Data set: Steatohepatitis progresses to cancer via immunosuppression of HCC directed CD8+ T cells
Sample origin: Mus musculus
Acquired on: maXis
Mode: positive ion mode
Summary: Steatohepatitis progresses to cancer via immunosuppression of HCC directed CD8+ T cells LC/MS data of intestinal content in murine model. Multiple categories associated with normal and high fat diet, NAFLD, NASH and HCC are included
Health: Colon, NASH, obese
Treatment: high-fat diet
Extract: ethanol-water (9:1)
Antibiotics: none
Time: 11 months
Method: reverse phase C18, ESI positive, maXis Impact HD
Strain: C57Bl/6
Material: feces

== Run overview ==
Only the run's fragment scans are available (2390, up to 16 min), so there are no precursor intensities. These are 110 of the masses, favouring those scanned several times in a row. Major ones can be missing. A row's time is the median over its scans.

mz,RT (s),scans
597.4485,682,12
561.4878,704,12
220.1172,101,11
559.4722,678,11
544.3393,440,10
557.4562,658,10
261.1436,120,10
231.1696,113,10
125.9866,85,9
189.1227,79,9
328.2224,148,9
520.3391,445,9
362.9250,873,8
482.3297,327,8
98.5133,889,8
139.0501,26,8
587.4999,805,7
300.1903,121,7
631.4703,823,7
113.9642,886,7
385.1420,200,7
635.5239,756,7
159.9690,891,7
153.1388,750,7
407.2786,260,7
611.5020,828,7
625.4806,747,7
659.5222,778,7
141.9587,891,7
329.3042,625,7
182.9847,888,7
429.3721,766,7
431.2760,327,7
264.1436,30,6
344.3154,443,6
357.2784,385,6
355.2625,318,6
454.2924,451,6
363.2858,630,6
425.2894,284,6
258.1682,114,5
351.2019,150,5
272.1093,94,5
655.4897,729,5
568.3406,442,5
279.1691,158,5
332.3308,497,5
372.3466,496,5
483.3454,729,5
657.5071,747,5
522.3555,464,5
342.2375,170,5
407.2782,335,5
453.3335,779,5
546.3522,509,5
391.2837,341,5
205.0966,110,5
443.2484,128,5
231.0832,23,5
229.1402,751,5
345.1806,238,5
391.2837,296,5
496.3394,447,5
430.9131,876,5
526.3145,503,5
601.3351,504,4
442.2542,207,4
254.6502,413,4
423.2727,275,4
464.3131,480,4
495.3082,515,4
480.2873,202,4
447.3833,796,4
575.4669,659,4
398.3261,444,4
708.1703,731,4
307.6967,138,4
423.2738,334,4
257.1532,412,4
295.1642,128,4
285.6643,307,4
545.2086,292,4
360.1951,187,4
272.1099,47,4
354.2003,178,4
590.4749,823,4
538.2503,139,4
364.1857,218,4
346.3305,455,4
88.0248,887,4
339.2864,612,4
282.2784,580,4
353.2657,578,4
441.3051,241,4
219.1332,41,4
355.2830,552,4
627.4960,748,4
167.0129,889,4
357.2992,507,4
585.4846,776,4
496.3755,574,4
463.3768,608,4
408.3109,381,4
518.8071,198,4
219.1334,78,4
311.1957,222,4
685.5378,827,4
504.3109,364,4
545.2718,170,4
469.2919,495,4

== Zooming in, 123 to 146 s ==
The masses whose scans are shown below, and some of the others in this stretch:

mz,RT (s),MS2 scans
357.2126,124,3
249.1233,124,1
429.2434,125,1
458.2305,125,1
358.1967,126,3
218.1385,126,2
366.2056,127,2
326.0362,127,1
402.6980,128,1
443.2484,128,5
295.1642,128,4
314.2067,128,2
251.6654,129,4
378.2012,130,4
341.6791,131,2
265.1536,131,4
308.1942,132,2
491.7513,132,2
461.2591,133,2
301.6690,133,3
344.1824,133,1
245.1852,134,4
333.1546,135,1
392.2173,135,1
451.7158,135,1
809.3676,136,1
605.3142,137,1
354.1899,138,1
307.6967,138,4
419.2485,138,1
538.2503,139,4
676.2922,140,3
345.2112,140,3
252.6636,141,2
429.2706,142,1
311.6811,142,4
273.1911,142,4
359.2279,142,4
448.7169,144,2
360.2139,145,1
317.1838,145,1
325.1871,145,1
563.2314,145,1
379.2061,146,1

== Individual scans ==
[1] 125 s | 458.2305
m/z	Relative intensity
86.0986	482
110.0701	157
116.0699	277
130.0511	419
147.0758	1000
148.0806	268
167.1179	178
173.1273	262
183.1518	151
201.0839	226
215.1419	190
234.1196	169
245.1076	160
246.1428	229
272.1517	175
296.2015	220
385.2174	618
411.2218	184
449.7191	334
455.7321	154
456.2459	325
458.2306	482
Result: Low-mass fragments fit 147.0758 C5H11N2O3+, 116.0699 C5H10NO2+. No formula scored well. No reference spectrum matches.

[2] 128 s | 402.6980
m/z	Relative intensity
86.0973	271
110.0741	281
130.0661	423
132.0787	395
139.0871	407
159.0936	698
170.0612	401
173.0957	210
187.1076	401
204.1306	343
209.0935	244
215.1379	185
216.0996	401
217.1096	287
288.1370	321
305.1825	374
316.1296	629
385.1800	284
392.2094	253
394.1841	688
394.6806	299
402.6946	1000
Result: Low-mass fragments fit 139.0871 C7H11N2O+, 130.0661 C9H8N+, 86.0973 C5H12N+. Commonly read as 130.0661 (indole methylene), 86.0973 (leucine or isoleucine immonium), though other structures fit. No formula scored well. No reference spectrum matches.

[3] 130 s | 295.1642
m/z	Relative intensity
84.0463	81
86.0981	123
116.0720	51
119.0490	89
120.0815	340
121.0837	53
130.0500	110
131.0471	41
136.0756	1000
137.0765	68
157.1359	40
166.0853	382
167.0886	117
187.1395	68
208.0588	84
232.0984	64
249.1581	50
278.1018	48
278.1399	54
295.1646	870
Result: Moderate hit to H-Tyr-Leu-OH, CC(C)CC(NC(=O)C(N)Cc1ccc(O)cc1)C(=O)O; C15H22N2O4 as [M+H]+. The formula is firmer than the structure.
Peak formulas, by exact mass:
295.1646 C15H23N2O4+ (precursor)
278.1399 C15H20NO4+
249.1581 C14H21N2O2+
166.0853 C9H12NO2+
136.0756 C8H10NO+
120.0815 C8H10N+
119.0490 C8H7O+

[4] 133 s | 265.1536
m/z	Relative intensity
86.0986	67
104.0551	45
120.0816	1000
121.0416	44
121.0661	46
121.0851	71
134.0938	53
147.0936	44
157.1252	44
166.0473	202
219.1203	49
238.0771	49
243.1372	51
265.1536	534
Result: Likely formula C14H20N2O3 ([M+H]+, ion C14H21N2O3+). Confidence 0.95.
Candidates for C14H20N2O3 [M+H]+, with the chance of each:
Phenylalanylvaline, CC(C)C(NC(=O)C(N)Cc1ccccc1)C(=O)O: 14%
not listed: 86%
Peak formulas, by exact mass:
265.1536 C14H21N2O3+ (precursor)
120.0816 C8H10N+

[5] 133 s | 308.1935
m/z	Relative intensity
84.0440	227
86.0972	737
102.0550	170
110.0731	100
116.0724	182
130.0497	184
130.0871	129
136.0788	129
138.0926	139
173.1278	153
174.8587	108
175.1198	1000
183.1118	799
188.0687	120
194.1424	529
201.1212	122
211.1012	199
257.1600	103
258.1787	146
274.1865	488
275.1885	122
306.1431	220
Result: Tentative composition C16H26N3O3+. Confidence 0.74.
Peak formulas, by exact mass:
194.1424 C11H18N2O+•
183.1118 C9H15N2O2+
173.1278 C8H17N2O2+
130.0871 C6H12NO2+
130.0497 C5H8NO3+
102.0550 C4H8NO2+
86.0972 C5H12N+
84.0440 C4H6NO+

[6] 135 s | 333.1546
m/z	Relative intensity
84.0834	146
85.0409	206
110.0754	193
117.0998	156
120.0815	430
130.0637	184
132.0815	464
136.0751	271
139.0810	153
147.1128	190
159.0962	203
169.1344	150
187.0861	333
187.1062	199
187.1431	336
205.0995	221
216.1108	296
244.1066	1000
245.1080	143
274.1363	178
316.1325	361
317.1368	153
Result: Tentative composition C16H21N4O4+.

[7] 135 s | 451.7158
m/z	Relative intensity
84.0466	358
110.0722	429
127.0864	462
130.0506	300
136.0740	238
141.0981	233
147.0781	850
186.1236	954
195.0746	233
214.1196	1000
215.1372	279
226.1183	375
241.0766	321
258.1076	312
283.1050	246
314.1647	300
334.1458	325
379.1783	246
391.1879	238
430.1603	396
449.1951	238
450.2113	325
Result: Low-mass fragments fit 130.0506 C5H8NO3+. No formula scored well. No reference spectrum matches.

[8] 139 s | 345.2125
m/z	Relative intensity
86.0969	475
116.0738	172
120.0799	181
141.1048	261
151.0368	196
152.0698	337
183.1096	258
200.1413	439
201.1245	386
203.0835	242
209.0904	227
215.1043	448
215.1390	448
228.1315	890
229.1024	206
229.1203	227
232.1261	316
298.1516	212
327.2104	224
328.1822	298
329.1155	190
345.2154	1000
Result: Tentative composition C15H29N4O5+. A better scan would help confirm this. Confidence 0.79.
Candidates for C15H28N4O5 [M+H]+, with the chance of each:
Asn-Ile-Val, CCC(C)C(NC(=O)C(N)CC(N)=O)C(=O)NC(C(=O)O)C(C)C: 10%
Ile-Asn-Val, CCC(C)C(N)C(=O)NC(CC(N)=O)C(=O)NC(C(=O)O)C(C)C: 6%
Leu-Asn-Val, CC(C)CC(N)C(=O)NC(CC(N)=O)C(=O)NC(C(=O)O)C(C)C: 5%
not listed: 79%
Peak formulas, by exact mass:
345.2154 C15H29N4O5+ (precursor)
298.1516 C14H22N2O5+•
229.1203 C13H15N3O+•
215.1390 C10H19N2O3+
215.1043 C12H13N3O+•
201.1245 C9H17N2O3+
183.1096 C4H15N4O4+
152.0698 C8H10NO2+
151.0368 C6H5N3O2+•
120.0799 C8H10N+
86.0969 C5H12N+

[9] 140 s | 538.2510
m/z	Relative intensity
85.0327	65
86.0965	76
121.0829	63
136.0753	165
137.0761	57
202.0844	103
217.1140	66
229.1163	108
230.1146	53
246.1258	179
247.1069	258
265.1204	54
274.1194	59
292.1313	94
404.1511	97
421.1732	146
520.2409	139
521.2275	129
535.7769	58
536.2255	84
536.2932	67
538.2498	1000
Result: Likely formula C24H35N5O9 ([M+H]+, ion C24H36N5O9+). A better scan would help confirm this. Confidence 0.77.
Peak formulas, by exact mass:
538.2498 C24H36N5O9+ (precursor)
521.2275 C24H33N4O9+
520.2409 C24H34N5O8+
421.1732 C19H25N4O7+
404.1511 C15H24N4O9+•
274.1194 C14H16N3O3+
247.1069 C13H15N2O3+
246.1258 C18H16N+
229.1163 C8H15N5O3+•
136.0753 C8H10NO+
86.0965 C5H12N+

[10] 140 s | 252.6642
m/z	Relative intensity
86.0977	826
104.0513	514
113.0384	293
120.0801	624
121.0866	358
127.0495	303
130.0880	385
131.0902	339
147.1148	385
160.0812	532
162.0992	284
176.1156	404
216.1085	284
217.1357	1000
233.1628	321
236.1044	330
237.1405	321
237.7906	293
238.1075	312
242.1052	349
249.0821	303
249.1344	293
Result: No formula scored well. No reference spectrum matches.

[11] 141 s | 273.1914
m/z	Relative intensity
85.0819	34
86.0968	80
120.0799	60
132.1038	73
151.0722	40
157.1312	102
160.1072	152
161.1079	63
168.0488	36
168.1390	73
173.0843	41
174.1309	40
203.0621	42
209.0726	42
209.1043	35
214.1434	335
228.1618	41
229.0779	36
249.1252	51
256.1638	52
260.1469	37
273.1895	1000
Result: Mass differences fit NH3 to 256.1638. Low-mass fragments fit 168.1390 C10H18NO+, 160.1072 C6H14N3O2+, 86.0968 C5H12N+. Commonly read as 86.0968 (leucine or isoleucine immonium), though other structures fit. No formula scored well. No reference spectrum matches.

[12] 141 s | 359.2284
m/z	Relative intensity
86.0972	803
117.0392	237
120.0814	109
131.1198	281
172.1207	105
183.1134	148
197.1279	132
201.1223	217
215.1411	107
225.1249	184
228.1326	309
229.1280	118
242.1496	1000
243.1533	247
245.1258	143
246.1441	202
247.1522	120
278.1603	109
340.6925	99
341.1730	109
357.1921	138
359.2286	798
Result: Tentative composition C16H31N4O5+. Confidence 0.82.
Candidates for C16H30N4O5 [M+H]+, with the chance of each:
Ile-Gln-Val, CCC(C)C(N)C(=O)NC(CCC(N)=O)C(=O)NC(C(=O)O)C(C)C: 7%
Leu-Asn-Ile, CCC(C)C(NC(=O)C(CC(N)=O)NC(=O)C(N)CC(C)C)C(=O)O: 6%
Leu-Gln-Val, CC(C)CC(N)C(=O)NC(CCC(N)=O)C(=O)NC(C(=O)O)C(C)C: 6%
CCCC(NC(=O)C(CCC(N)=O)NC(=O)C(N)CC(C)C)C(=O)O (in silico): 3%
not listed: 78%
Peak formulas, by exact mass:
359.2286 C16H31N4O5+ (precursor)
246.1441 C10H20N3O4+
242.1496 C11H20N3O3+
229.1280 C9H17N4O3+
228.1326 C10H18N3O3+
225.1249 C14H15N3+•
215.1411 C13H17N3+•
201.1223 C9H17N2O3+
197.1279 C10H17N2O2+
183.1134 C9H15N2O2+
120.0814 C8H10N+
86.0972 C5H12N+

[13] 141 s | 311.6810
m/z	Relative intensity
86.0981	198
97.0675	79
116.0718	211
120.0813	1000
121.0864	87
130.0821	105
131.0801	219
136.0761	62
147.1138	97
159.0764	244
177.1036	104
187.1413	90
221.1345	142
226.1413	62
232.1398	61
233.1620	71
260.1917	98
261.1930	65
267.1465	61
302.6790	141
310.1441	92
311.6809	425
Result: No formula scored well. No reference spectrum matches.

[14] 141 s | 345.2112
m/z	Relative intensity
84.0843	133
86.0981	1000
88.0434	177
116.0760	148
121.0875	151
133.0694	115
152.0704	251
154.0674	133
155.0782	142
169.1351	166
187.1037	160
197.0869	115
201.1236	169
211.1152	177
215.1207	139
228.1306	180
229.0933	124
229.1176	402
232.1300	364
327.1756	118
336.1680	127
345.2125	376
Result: Tentative composition C15H29N4O5+. A better scan would help confirm this.

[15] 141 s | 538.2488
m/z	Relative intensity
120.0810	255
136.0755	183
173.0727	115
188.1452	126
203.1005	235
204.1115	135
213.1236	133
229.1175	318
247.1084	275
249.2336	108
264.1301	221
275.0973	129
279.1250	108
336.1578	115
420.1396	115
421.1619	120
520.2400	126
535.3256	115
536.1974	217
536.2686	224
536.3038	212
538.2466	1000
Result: Likely formula C24H35N5O9 ([M+H]+, ion C24H36N5O9+). Confidence 0.84. Class: Polypeptides. A better scan would help confirm this.
Peak formulas, by exact mass:
538.2466 C24H36N5O9+ (precursor)
520.2400 C24H34N5O8+
421.1619 C20H25N2O8+
420.1396 C19H22N3O8+
336.1578 C21H22NO3+
279.1250 C16H15N4O+
275.0973 C9H15N4O6+
264.1301 C8H18N5O5+
249.2336 C16H29N2+
247.1084 C13H15N2O3+
229.1175 C10H17N2O4+
213.1236 C10H17N2O3+
136.0755 C8H10NO+
120.0810 C8H10N+

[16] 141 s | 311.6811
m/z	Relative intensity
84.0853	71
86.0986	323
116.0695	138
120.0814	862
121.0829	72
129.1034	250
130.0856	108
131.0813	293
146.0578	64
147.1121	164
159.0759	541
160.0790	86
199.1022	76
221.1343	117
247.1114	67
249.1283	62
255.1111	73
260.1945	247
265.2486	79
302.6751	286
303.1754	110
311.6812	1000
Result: No formula scored well. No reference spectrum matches.

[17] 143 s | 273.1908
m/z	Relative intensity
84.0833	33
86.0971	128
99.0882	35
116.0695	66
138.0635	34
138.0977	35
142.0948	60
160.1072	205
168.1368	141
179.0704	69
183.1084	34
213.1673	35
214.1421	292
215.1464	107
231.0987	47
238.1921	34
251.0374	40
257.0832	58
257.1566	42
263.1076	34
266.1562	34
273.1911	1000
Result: The ion is C12H25N4O3+. A better scan would help confirm this.

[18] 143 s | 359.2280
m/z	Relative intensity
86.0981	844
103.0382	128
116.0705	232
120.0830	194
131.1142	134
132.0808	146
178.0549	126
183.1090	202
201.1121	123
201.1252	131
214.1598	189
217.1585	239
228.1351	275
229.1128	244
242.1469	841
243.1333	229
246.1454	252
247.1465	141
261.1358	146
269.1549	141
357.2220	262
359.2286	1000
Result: Tentative composition C16H31N4O5+.

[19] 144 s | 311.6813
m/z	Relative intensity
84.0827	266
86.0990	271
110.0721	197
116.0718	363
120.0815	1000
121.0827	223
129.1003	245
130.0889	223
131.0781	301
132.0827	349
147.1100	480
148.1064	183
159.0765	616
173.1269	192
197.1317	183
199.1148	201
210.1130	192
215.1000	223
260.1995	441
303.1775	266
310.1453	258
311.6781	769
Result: No formula scored well. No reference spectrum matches.

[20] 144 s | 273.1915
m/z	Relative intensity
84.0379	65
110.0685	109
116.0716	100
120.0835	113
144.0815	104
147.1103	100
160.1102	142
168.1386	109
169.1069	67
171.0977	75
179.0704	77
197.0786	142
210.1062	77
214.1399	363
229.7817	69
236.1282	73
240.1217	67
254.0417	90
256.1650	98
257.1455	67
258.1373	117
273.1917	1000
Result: The ion is C12H25N4O3+. A better scan would help confirm this.

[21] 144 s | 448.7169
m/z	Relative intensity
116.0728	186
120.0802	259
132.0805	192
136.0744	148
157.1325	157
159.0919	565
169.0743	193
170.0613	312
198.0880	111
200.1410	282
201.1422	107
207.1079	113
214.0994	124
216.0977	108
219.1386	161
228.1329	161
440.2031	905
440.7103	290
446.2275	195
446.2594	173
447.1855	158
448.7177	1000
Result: Low-mass fragments fit 132.0805 C9H10N+, 120.0802 C8H10N+. Commonly read as 120.0802 (phenylalanine immonium), though other structures fit. No formula scored well. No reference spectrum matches.

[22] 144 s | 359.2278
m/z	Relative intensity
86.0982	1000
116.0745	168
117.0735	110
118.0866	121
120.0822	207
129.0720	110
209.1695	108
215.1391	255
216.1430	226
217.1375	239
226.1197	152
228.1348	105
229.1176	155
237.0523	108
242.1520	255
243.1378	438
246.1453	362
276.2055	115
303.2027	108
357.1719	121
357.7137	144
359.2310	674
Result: Tentative composition C16H31N4O5+. A better scan would help confirm this.

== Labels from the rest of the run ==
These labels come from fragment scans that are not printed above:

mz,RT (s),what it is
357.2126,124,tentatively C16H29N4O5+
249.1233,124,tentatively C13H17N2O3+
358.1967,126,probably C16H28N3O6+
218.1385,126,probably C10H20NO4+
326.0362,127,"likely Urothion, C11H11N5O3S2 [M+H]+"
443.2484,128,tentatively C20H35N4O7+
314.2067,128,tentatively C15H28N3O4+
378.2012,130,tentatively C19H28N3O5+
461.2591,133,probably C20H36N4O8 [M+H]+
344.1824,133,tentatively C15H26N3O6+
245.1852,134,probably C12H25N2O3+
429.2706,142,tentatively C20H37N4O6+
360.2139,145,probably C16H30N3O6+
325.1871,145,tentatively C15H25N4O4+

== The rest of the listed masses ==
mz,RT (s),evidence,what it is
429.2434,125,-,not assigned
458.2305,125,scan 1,not assigned
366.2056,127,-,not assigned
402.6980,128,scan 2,not assigned
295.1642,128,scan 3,"tentatively H-Tyr-Leu-OH or an isomer, C15H22N2O4 [M+H]+"
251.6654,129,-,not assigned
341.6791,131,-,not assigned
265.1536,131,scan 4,probably C14H20N2O3 [M+H]+
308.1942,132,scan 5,tentatively C16H26N3O3+
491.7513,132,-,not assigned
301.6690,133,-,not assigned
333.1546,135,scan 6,tentatively C16H21N4O4+
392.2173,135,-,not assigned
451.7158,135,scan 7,not assigned
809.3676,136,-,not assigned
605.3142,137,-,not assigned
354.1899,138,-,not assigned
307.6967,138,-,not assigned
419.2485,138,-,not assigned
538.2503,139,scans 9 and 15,probably C24H35N5O9 [M+H]+
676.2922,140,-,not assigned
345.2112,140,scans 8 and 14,tentatively C15H29N4O5+
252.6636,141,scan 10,not assigned
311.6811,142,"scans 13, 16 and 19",not assigned
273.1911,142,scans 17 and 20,probably C12H25N4O3+
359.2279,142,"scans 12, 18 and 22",tentatively C16H31N4O5+
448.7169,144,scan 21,not assigned
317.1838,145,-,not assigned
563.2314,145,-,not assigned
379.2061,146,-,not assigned